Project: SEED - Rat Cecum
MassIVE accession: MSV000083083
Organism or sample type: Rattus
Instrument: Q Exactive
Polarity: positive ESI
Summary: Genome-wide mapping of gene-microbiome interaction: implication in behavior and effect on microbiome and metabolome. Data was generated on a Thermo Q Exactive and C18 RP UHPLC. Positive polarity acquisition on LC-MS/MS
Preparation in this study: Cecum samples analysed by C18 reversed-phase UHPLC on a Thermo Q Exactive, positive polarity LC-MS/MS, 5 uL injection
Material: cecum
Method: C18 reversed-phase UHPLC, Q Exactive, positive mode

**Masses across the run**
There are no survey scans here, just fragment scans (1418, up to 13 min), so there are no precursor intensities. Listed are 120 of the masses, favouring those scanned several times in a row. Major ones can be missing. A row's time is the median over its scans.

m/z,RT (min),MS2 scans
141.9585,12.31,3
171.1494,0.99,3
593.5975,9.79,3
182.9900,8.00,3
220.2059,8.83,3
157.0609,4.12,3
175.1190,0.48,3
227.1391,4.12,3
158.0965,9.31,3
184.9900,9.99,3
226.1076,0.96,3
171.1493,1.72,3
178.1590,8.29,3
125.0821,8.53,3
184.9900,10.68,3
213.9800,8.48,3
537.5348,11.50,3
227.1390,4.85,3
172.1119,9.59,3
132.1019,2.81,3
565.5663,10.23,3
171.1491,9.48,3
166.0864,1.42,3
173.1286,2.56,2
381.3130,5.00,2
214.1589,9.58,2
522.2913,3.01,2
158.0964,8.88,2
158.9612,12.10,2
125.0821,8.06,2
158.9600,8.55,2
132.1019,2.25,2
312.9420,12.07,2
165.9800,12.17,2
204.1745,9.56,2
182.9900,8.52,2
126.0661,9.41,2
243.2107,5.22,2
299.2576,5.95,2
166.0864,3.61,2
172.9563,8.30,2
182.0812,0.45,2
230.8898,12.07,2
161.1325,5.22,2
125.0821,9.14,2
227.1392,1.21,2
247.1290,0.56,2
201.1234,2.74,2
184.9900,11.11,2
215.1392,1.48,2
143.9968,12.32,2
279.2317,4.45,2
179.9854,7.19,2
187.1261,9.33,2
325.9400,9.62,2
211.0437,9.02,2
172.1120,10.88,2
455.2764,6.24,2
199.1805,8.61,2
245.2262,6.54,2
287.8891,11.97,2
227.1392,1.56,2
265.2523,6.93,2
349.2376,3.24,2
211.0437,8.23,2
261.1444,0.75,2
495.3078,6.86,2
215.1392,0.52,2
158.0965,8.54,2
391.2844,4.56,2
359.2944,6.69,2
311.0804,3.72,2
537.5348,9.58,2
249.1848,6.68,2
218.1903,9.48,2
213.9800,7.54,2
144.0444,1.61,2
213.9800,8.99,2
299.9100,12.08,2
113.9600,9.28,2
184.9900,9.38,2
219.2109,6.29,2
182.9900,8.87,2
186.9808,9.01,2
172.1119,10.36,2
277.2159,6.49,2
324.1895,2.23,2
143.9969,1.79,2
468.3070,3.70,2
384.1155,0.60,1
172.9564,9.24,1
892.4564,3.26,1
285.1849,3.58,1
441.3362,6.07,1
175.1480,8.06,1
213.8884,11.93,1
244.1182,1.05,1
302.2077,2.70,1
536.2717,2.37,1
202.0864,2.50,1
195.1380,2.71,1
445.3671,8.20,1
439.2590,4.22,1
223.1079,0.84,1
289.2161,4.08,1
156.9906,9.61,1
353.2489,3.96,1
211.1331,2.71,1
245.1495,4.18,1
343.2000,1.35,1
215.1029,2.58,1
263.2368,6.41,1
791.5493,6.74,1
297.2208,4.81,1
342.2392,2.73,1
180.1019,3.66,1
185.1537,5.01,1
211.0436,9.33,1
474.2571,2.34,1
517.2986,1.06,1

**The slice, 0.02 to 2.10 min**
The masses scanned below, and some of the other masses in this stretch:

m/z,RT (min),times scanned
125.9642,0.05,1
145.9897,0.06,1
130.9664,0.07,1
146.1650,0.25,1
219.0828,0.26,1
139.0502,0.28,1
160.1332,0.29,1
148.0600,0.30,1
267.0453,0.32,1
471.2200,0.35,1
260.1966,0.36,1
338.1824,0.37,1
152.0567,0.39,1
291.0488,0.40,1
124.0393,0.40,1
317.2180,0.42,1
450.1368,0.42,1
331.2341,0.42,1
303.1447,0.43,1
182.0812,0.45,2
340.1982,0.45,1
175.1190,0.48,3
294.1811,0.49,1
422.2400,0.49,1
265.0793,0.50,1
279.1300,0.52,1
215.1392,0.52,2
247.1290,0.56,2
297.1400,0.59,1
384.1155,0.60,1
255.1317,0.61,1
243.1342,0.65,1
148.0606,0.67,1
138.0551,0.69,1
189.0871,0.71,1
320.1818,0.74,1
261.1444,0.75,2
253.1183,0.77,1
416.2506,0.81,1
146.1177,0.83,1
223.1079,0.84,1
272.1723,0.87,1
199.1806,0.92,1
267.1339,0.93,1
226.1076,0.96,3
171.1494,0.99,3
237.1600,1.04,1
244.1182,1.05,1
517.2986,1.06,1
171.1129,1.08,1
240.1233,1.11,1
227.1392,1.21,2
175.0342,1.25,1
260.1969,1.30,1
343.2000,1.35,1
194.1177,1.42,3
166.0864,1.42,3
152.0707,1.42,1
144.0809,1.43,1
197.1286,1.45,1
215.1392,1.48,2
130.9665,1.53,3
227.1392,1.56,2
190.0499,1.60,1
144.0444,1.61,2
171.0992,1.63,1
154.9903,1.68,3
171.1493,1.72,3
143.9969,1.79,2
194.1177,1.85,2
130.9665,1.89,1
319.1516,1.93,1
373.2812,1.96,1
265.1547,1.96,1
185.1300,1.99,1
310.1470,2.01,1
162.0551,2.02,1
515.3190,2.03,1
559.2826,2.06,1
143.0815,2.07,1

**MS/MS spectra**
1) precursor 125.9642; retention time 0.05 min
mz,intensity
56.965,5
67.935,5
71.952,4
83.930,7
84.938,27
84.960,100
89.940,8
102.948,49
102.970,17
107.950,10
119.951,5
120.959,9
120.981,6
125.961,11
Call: Likely inorganic or metal-containing ion. (p = 0.80)

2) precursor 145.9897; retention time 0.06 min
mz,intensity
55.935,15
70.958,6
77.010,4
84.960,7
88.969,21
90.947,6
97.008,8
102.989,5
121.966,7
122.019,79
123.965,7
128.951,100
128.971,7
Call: Likely inorganic or metal-containing ion. (p = 0.80)

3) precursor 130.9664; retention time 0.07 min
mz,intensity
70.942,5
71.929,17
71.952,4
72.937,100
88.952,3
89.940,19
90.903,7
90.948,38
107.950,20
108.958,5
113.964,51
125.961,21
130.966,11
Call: Likely inorganic or metal-containing ion. (p = 0.80)

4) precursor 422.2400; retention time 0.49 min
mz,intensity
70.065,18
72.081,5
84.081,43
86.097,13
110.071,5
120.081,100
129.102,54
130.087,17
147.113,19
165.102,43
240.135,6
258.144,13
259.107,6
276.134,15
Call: [M+H]+ of C20H31N5O5; probably phenylalanylglutaminyllysine, NCCCCC(NC(=O)C(CCC(N)=O)NC(=O)C(N)Cc1ccccc1)C(=O)O or a near isomer. (p = 0.73). Class: Polypeptides.
Peak assignments: 276.134 C14H18N3O3+; 259.107 C14H15N2O3+; 258.144 C11H20N3O4+; 240.135 C11H18N3O3+; 165.102 C9H13N2O+; 147.113 C6H15N2O2+; 130.087 C6H12NO2+; 129.102 C6H13N2O+; 120.081 C8H10N+; 110.071 C5H8N3+; 86.097 C5H12N+; 84.081 C5H10N+; 72.081 C4H10N+; 70.065 C4H8N+

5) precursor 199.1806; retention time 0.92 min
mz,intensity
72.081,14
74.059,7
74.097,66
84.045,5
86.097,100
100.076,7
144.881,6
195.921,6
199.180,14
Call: Ion formula C11H23N2O+; adduct and structure open. A better scan would help confirm this. (p = 0.92).
Peak assignments: 199.180 C11H23N2O+ (precursor); 100.076 C5H10NO+ (C6H13N lost); 86.097 C5H12N+; 84.045 C4H6NO+; 74.097 C4H12N+; 72.081 C4H10N+

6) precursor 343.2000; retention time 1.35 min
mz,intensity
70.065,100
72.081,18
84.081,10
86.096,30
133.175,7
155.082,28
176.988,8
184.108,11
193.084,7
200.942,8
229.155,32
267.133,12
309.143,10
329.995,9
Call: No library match. No formula scored well. Fragments with one fitting formula: 155.082 C7H11N2O2+, 86.096 C5H12N+, 84.081 C5H10N+, 72.081 C4H10N+, 70.065 C4H8N+. Possible markers: 86.096 (leucine or isoleucine immonium), 70.065 (proline immonium).

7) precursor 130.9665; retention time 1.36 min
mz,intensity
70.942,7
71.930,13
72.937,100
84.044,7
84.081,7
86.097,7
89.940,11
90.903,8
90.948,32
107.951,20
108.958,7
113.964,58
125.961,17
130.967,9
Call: Likely inorganic or metal-containing ion. (p = 0.80)

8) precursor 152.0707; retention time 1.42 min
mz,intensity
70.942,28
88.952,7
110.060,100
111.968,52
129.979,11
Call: [M+H]+ of C8H9NO2, probably Acetaminophen, CC(=O)Nc1ccc(O)cc1. (p = 0.74).
Peak assignments: 110.060 C6H8NO+ (C2H2O lost)
Structure candidates for C8H9NO2 [M+H]+, most likely first: Acetaminophen, CC(=O)Nc1ccc(O)cc1 74%; 2-Acetamidophenol, CC(=O)Nc1ccccc1O 5%; other 21%

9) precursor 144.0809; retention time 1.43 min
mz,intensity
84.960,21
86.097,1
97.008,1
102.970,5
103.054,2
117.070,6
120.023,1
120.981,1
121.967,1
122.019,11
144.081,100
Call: Likely inorganic or metal-containing ion. A better scan would help confirm this. (p = 0.78)

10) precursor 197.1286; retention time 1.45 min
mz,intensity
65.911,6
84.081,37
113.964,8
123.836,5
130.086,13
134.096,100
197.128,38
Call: [M+H]+ of C10H16N2O2, probably alpha-Amino-1H-pyrrole-1-hexanoic acid, NC(CCCCn1cccc1)C(=O)O. (p = 0.71). Class: Carboxylic acids and derivatives.
Peak assignments: 197.128 C10H17N2O2+ (precursor); 134.096 C9H12N+ (CH5NO2 lost); 130.086 C6H12NO2+ (piece *CCCCC(N)C(=O)O); 84.081 C5H10N+
Structure candidates for C10H16N2O2 [M+H]+, most likely first: alpha-Amino-1H-pyrrole-1-hexanoic acid, NC(CCCCn1cccc1)C(=O)O 71%; other 29%

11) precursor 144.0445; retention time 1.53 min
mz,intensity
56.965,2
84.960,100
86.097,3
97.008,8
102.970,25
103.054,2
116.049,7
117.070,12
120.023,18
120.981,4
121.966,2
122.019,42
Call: Ion formula C9H6NO+; adduct and structure open. Another ion of the same compound would help confirm this. Much of the strong signal is not assigned to this ion.

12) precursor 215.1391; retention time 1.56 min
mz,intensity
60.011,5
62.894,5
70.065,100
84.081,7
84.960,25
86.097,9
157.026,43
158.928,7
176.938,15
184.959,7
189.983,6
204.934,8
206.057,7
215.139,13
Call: Ion C10H19N2O3+, likely [M+H]+ of C10H18N2O3; structure open. (p = 0.91). Class: Carboxylic acids and derivatives. A better scan would help confirm this.
Peak assignments: 215.139 C10H19N2O3+ (precursor); 86.097 C5H12N+; 84.081 C5H10N+; 70.065 C4H8N+
Structure candidates for C10H18N2O3 [M+H]+, most likely first: H-Pro-Val-OH, CC(C)C(NC(=O)C1CCCN1)C(=O)O 21%; other 79%

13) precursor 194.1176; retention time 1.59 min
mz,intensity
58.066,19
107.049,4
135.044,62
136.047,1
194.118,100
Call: [M]+ of C11H16NO2; best candidate, uncertain: (4-carboxyphenyl)methyl-trimethylazanium, C[N+](C)(C)Cc1ccc(C(=O)O)cc1. (p = 0.58).
Peak assignments: 194.118 C11H16NO2+ (precursor); 135.044 C8H7O2+ (C3H9N lost); 107.049 C7H7O+ (C4H9NO lost); 58.066 C3H8N+
Structure candidates for C11H16NO2 [M]+, most likely first: (4-carboxyphenyl)methyl-trimethylazanium, C[N+](C)(C)Cc1ccc(C(=O)O)cc1 58%; (3-carboxyphenyl)methyl-trimethylazanium, C[N+](C)(C)Cc1cccc(C(=O)O)c1 6%; other 36%

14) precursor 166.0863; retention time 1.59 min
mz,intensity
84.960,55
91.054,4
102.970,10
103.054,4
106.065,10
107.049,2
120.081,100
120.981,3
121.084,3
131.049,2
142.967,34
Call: [M+H]+ of C9H11NO2, probably Phenylalanine, NC(Cc1ccccc1)C(=O)O. (p = 0.85). Class: Carboxylic acids and derivatives.
Peak assignments: 120.081 C8H10N+ phenylalanine immonium; 106.065 C7H8N+ (C2H4O2 lost); 103.054 C8H7+ (CH5NO2 lost)
Structure candidates for C9H11NO2 [M+H]+, most likely first: Phenylalanine, NC(Cc1ccccc1)C(=O)O 85%; other 15%

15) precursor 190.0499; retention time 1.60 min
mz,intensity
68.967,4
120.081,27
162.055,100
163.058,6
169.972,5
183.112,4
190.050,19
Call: Ion C10H8NO3+, likely [M+H]+ of C10H7NO3; structure open. A better scan would help confirm this. (p = 0.90).
Peak assignments: 190.050 C10H8NO3+ (precursor); 162.055 C9H8NO2+ (CO lost)
Structure candidates for C10H7NO3 [M+H]+, most likely first: Kynurenic acid, O=C(O)c1cc(=O)c2ccccc2[nH]1 44%; (8-hydroxyquinolin-2-yl) formate, O=COc1ccc2cccc(O)c2n1 4%; other 52%

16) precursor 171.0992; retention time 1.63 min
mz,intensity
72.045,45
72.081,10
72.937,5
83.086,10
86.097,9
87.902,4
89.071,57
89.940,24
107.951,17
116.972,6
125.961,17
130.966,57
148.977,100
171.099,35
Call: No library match. No formula scored well.

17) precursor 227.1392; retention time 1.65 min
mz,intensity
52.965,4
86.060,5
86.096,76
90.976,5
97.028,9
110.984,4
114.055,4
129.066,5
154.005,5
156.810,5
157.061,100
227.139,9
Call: [M+H]+ of C11H18N2O3; best candidate, uncertain: pentobarbital, CCCC(C)C1(CC)C(=O)NC(=O)NC1=O. (p = 0.58).
Peak assignments: 227.139 C11H19N2O3+ (precursor); 157.061 C6H9N2O3+ (C5H10 lost); 129.066 C5H9N2O2+ (C6H10O lost); 114.055 C5H8NO2+; 97.028 C5H5O2+; 86.096 C5H12N+; 86.060 C4H8NO+
Structure candidates for C11H18N2O3 [M+H]+, most likely first: pentobarbital, CCCC(C)C1(CC)C(=O)NC(=O)NC1=O 58%; Amobarbital, CCC1(CCC(C)C)C(=O)N=C(O)NC1=O 14%; 5-ethyl-5-pentan-3-yl-1,3-diazinane-2,4,6-trione, CCC(CC)C1(CC)C(=O)NC(=O)NC1=O 8%; other 20%

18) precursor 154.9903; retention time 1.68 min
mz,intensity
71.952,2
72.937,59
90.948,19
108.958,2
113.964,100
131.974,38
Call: Likely inorganic or metal-containing ion. (p = 0.80)

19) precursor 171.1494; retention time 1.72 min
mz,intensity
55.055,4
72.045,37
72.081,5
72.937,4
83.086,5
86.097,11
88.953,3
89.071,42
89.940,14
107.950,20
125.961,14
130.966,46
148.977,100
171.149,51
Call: Best ion formula, uncertain: C9H19N2O+. Much of the strong signal is not assigned to this ion.

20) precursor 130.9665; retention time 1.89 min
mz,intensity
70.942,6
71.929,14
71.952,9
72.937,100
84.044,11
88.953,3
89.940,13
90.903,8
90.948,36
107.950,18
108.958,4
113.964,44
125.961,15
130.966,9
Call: Likely inorganic or metal-containing ion. (p = 0.80)

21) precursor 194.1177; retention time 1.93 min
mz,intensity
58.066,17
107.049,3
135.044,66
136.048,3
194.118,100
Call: [M]+ of C11H16NO2; best candidate, uncertain: (4-carboxyphenyl)methyl-trimethylazanium, C[N+](C)(C)Cc1ccc(C(=O)O)cc1. (p = 0.58).
Peak assignments: 194.118 C11H16NO2+ (precursor); 135.044 C8H7O2+ (C3H9N lost); 107.049 C7H7O+ (C4H9NO lost); 58.066 C3H8N+
Structure candidates for C11H16NO2 [M]+, most likely first: (4-carboxyphenyl)methyl-trimethylazanium, C[N+](C)(C)Cc1ccc(C(=O)O)cc1 58%; (3-carboxyphenyl)methyl-trimethylazanium, C[N+](C)(C)Cc1cccc(C(=O)O)c1 6%; other 36%

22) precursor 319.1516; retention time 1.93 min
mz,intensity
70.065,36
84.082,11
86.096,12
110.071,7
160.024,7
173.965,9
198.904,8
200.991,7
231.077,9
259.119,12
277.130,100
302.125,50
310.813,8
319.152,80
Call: Best ion formula, uncertain: C14H19N6O3+. A better scan would help confirm this. (p = 0.75).
Peak assignments: 319.152 C14H19N6O3+ (precursor); 302.125 C14H16N5O3+ (NH3 lost); 277.130 C13H17N4O3+ (CH2N2 lost); 259.119 C13H15N4O2+ (CH4N2O lost); 231.077 C12H11N2O3+ (C2H8N4 lost); 110.071 C5H8N3+; 86.096 C5H12N+; 84.082 C5H10N+; 70.065 C4H8N+

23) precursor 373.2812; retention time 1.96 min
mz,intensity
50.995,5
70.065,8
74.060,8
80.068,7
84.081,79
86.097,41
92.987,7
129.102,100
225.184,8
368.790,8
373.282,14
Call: Tentatively Leu-Lys-Leu, CC(C)CC(N)C(=O)NC(CCCCN)C(=O)NC(CC(C)C)C(=O)O or a related isomer (C18H36N4O4, [M+H]+). (p = 0.52). Class: Polypeptides.
Peak assignments: 373.282 C18H37N4O4+ (precursor); 225.184 C14H25O2+; 129.102 C6H13N2O+; 86.097 C5H12N+; 84.081 C5H10N+; 74.060 C3H8NO+; 70.065 C4H8N+

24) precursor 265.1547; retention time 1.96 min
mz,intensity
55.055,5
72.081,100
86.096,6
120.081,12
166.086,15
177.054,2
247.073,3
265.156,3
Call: [M+H]+ of C14H20N2O3; probably Valylphenylalanine, CC(C)C(N)C(=O)NC(Cc1ccccc1)C(=O)O or a near isomer. (p = 0.77). Class: Carboxylic acids and derivatives.
Peak assignments: 265.156 C14H21N2O3+ (precursor); 166.086 C9H12NO2+ (C5H9NO lost); 120.081 C8H10N+; 86.096 C5H12N+; 72.081 C4H10N+; 55.055 C4H7+

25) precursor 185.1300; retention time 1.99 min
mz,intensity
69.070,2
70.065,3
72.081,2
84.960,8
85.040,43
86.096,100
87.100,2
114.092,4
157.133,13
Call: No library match. No formula scored well. Fragments with one fitting formula: 86.096 C5H12N+, 85.040 C3H5N2O+. Possible markers: 86.096 (leucine or isoleucine immonium).

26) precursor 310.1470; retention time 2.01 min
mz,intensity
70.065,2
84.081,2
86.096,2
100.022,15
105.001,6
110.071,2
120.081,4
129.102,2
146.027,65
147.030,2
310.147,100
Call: Best ion formula, uncertain: C16H24NO3S+. A better scan would help confirm this. (p = 0.80).
Peak assignments: 310.147 C16H24NO3S+ (precursor); 146.027 C5H8NO2S+; 120.081 C8H10N+; 105.001 C3H5O2S+; 100.022 C4H6NS+
Structure candidates for C16H23NO3S [M+H]+, most likely first: CCC(C)(C)c1ccc(OCC2NC(C(=O)O)CS2)cc1 24%; Cc1ccc(C(C)(C)C)c(OCC2NC(C(=O)O)CS2)c1 7%; other 69%

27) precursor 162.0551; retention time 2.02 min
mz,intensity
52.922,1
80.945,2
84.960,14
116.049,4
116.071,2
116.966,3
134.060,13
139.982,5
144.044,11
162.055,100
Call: Ion C9H8NO2+, likely [M+H]+ of C9H7NO2; structure open. (p = 0.80).
Peak assignments: 162.055 C9H8NO2+ (precursor); 144.044 C9H6NO+ (H2O lost); 134.060 C8H8NO+ (CO lost); 116.049 C8H6N+ (CH2O2 lost)
Structure candidates for C9H7NO2 [M+H]+, most likely first: 2,4-Quinolinediol, Oc1cc(O)c2ccccc2n1 13%; 2,3-dihydroisoquinoline-1,4-dione, O=C1CNC(=O)c2ccccc21 4%; quinoline-2,6-diol, Oc1ccc2nc(O)ccc2c1 3%; 1,2-dihydroisoquinoline-3,4-dione, O=C1NCc2ccccc2C1=O 3%; other 77%

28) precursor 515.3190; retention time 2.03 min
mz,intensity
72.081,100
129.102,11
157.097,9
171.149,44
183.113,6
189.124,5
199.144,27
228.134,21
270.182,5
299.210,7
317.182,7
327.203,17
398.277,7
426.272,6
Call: Ion C23H43N6O7+, likely [M+H]+ of C23H42N6O7; structure open. (p = 0.82). Class: Carboxylic acids and derivatives.
Peak assignments: 426.272 C20H36N5O5+ (C3H7NO2 lost); 398.277 C19H36N5O4+; 327.203 C15H27N4O4+; 317.182 C13H25N4O5+; 270.182 C13H24N3O3+; 228.134 C10H18N3O3+; 199.144 C10H19N2O2+; 189.124 C8H17N2O3+; 183.113 C9H15N2O2+; 171.149 C9H19N2O+; 157.097 C7H13N2O2+; 129.102 C6H13N2O+; 72.081 C4H10N+
Structure candidates for C23H42N6O7 [M+H]+, most likely first: CC(NC(=O)C(NC(=O)C(C)NC(=O)CNC(=O)C(NC(=O)C(N)C(C)C)C(C)C)C(C)C)C(=O)O (in silico) 13%; other 87%

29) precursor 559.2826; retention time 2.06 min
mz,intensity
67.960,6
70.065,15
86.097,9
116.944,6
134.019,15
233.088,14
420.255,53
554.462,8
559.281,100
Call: Comes out with scan 28, and together they fit one molecule, C23H42N6O7, as [M+H]+ there and [M+2Na-H]+ here. Without that clue: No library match. No formula scored well. Fragments with one fitting formula: 86.097 C5H12N+, 70.065 C4H8N+. Possible markers: 86.097 (leucine or isoleucine immonium), 70.065 (proline immonium).

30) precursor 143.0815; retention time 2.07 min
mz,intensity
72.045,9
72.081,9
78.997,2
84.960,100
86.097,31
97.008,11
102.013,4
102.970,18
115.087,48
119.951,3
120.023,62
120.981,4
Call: Best ion formula, uncertain: C6H11N2O2+. Much of the strong signal is not assigned to this ion.

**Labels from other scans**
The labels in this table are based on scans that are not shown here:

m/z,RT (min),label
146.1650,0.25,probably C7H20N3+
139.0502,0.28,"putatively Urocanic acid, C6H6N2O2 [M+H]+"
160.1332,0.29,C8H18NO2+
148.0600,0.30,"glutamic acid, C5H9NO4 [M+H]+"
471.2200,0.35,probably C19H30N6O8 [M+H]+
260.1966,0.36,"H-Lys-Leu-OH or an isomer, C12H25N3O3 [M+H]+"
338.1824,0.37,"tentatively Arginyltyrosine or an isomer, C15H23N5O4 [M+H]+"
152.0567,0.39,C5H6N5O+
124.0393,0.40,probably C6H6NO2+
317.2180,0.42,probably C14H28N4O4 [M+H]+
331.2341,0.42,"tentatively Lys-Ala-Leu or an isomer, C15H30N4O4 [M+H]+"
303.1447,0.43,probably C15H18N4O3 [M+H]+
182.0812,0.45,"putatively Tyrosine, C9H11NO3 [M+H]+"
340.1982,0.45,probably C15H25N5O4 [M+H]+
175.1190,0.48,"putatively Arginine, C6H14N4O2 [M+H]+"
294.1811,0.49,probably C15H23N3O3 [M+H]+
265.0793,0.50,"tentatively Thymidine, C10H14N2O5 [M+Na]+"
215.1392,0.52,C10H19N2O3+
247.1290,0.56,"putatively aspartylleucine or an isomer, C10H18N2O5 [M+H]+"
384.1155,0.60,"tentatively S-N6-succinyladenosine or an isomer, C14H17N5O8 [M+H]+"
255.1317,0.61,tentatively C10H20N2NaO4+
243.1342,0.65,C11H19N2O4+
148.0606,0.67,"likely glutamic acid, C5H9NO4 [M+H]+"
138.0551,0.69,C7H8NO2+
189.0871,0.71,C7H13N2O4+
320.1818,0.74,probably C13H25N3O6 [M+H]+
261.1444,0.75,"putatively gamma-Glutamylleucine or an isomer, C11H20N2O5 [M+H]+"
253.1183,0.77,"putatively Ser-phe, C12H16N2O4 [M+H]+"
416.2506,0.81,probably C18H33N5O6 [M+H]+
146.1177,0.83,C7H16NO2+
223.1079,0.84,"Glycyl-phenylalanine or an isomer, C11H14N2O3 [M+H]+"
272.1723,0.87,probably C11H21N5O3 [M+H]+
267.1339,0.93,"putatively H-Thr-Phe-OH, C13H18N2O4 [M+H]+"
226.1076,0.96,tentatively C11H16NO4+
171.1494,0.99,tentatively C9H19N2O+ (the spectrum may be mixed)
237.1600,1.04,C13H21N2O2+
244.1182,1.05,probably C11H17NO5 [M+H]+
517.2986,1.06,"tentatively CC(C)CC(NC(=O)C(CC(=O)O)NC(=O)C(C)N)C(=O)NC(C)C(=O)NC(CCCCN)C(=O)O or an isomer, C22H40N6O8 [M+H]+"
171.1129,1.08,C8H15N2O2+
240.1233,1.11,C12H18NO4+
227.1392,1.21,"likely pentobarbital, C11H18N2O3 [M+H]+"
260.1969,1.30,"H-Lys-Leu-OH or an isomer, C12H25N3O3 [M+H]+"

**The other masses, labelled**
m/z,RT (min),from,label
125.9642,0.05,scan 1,probably an inorganic or metal-containing ion
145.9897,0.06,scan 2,probably an inorganic or metal-containing ion
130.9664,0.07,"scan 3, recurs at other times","probably an inorganic or metal-containing ion (perhaps background, or a peak's tail)"
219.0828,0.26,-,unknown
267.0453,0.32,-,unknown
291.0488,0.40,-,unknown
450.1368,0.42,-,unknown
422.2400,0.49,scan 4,"likely phenylalanylglutaminyllysine or an isomer, C20H31N5O5 [M+H]+"
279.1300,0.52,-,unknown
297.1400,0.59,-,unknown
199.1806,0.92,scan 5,probably C11H23N2O+
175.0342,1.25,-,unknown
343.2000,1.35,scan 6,unknown
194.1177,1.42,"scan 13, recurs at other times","tentatively (4-carboxyphenyl)methyl-trimethylazanium, C11H16NO2 [M]+, usually a lab contaminant (perhaps background, or a peak's tail)"
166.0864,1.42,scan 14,"likely Phenylalanine, C9H11NO2 [M+H]+"
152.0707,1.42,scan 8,"likely Acetaminophen, C8H9NO2 [M+H]+"
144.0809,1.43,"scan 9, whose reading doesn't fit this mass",unknown
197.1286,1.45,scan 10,"likely alpha-Amino-1H-pyrrole-1-hexanoic acid, C10H16N2O2 [M+H]+"
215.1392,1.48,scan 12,probably C10H18N2O3 [M+H]+
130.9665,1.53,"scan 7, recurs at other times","probably an inorganic or metal-containing ion (perhaps background, or a peak's tail)"
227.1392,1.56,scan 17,"tentatively pentobarbital, C11H18N2O3 [M+H]+"
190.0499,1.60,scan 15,probably C10H7NO3 [M+H]+
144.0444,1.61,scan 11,probably C9H6NO+ (the spectrum may be mixed)
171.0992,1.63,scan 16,unknown
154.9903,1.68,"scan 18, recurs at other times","probably an inorganic or metal-containing ion (perhaps background, or a peak's tail)"
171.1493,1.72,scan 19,tentatively C9H19N2O+ (the spectrum may be mixed)
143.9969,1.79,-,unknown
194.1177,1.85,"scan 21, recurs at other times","tentatively (4-carboxyphenyl)methyl-trimethylazanium, C11H16NO2 [M]+, usually a lab contaminant (perhaps background, or a peak's tail)"
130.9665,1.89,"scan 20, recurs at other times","probably an inorganic or metal-containing ion (perhaps background, or a peak's tail)"
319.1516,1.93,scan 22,tentatively C14H19N6O3+
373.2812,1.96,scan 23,"tentatively Leu-Lys-Leu or an isomer, C18H36N4O4 [M+H]+"
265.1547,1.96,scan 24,"likely Valylphenylalanine or an isomer, C14H20N2O3 [M+H]+"
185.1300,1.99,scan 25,unknown
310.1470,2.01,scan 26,tentatively C16H24NO3S+
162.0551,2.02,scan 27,probably C9H7NO2 [M+H]+
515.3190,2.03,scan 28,probably C23H42N6O7 [M+H]+
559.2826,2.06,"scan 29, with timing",probably [M+2Na-H]+ of the molecule that gives 515.3190 (C23H42N6O7)
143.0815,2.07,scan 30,tentatively C6H11N2O2+ (the spectrum may be mixed)

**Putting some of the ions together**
- At 2.03 min, 2 masses probably come from one molecule, C23H42N6O7: 515.3190 [M+H]+ and 559.2826 [M+2Na-H]+.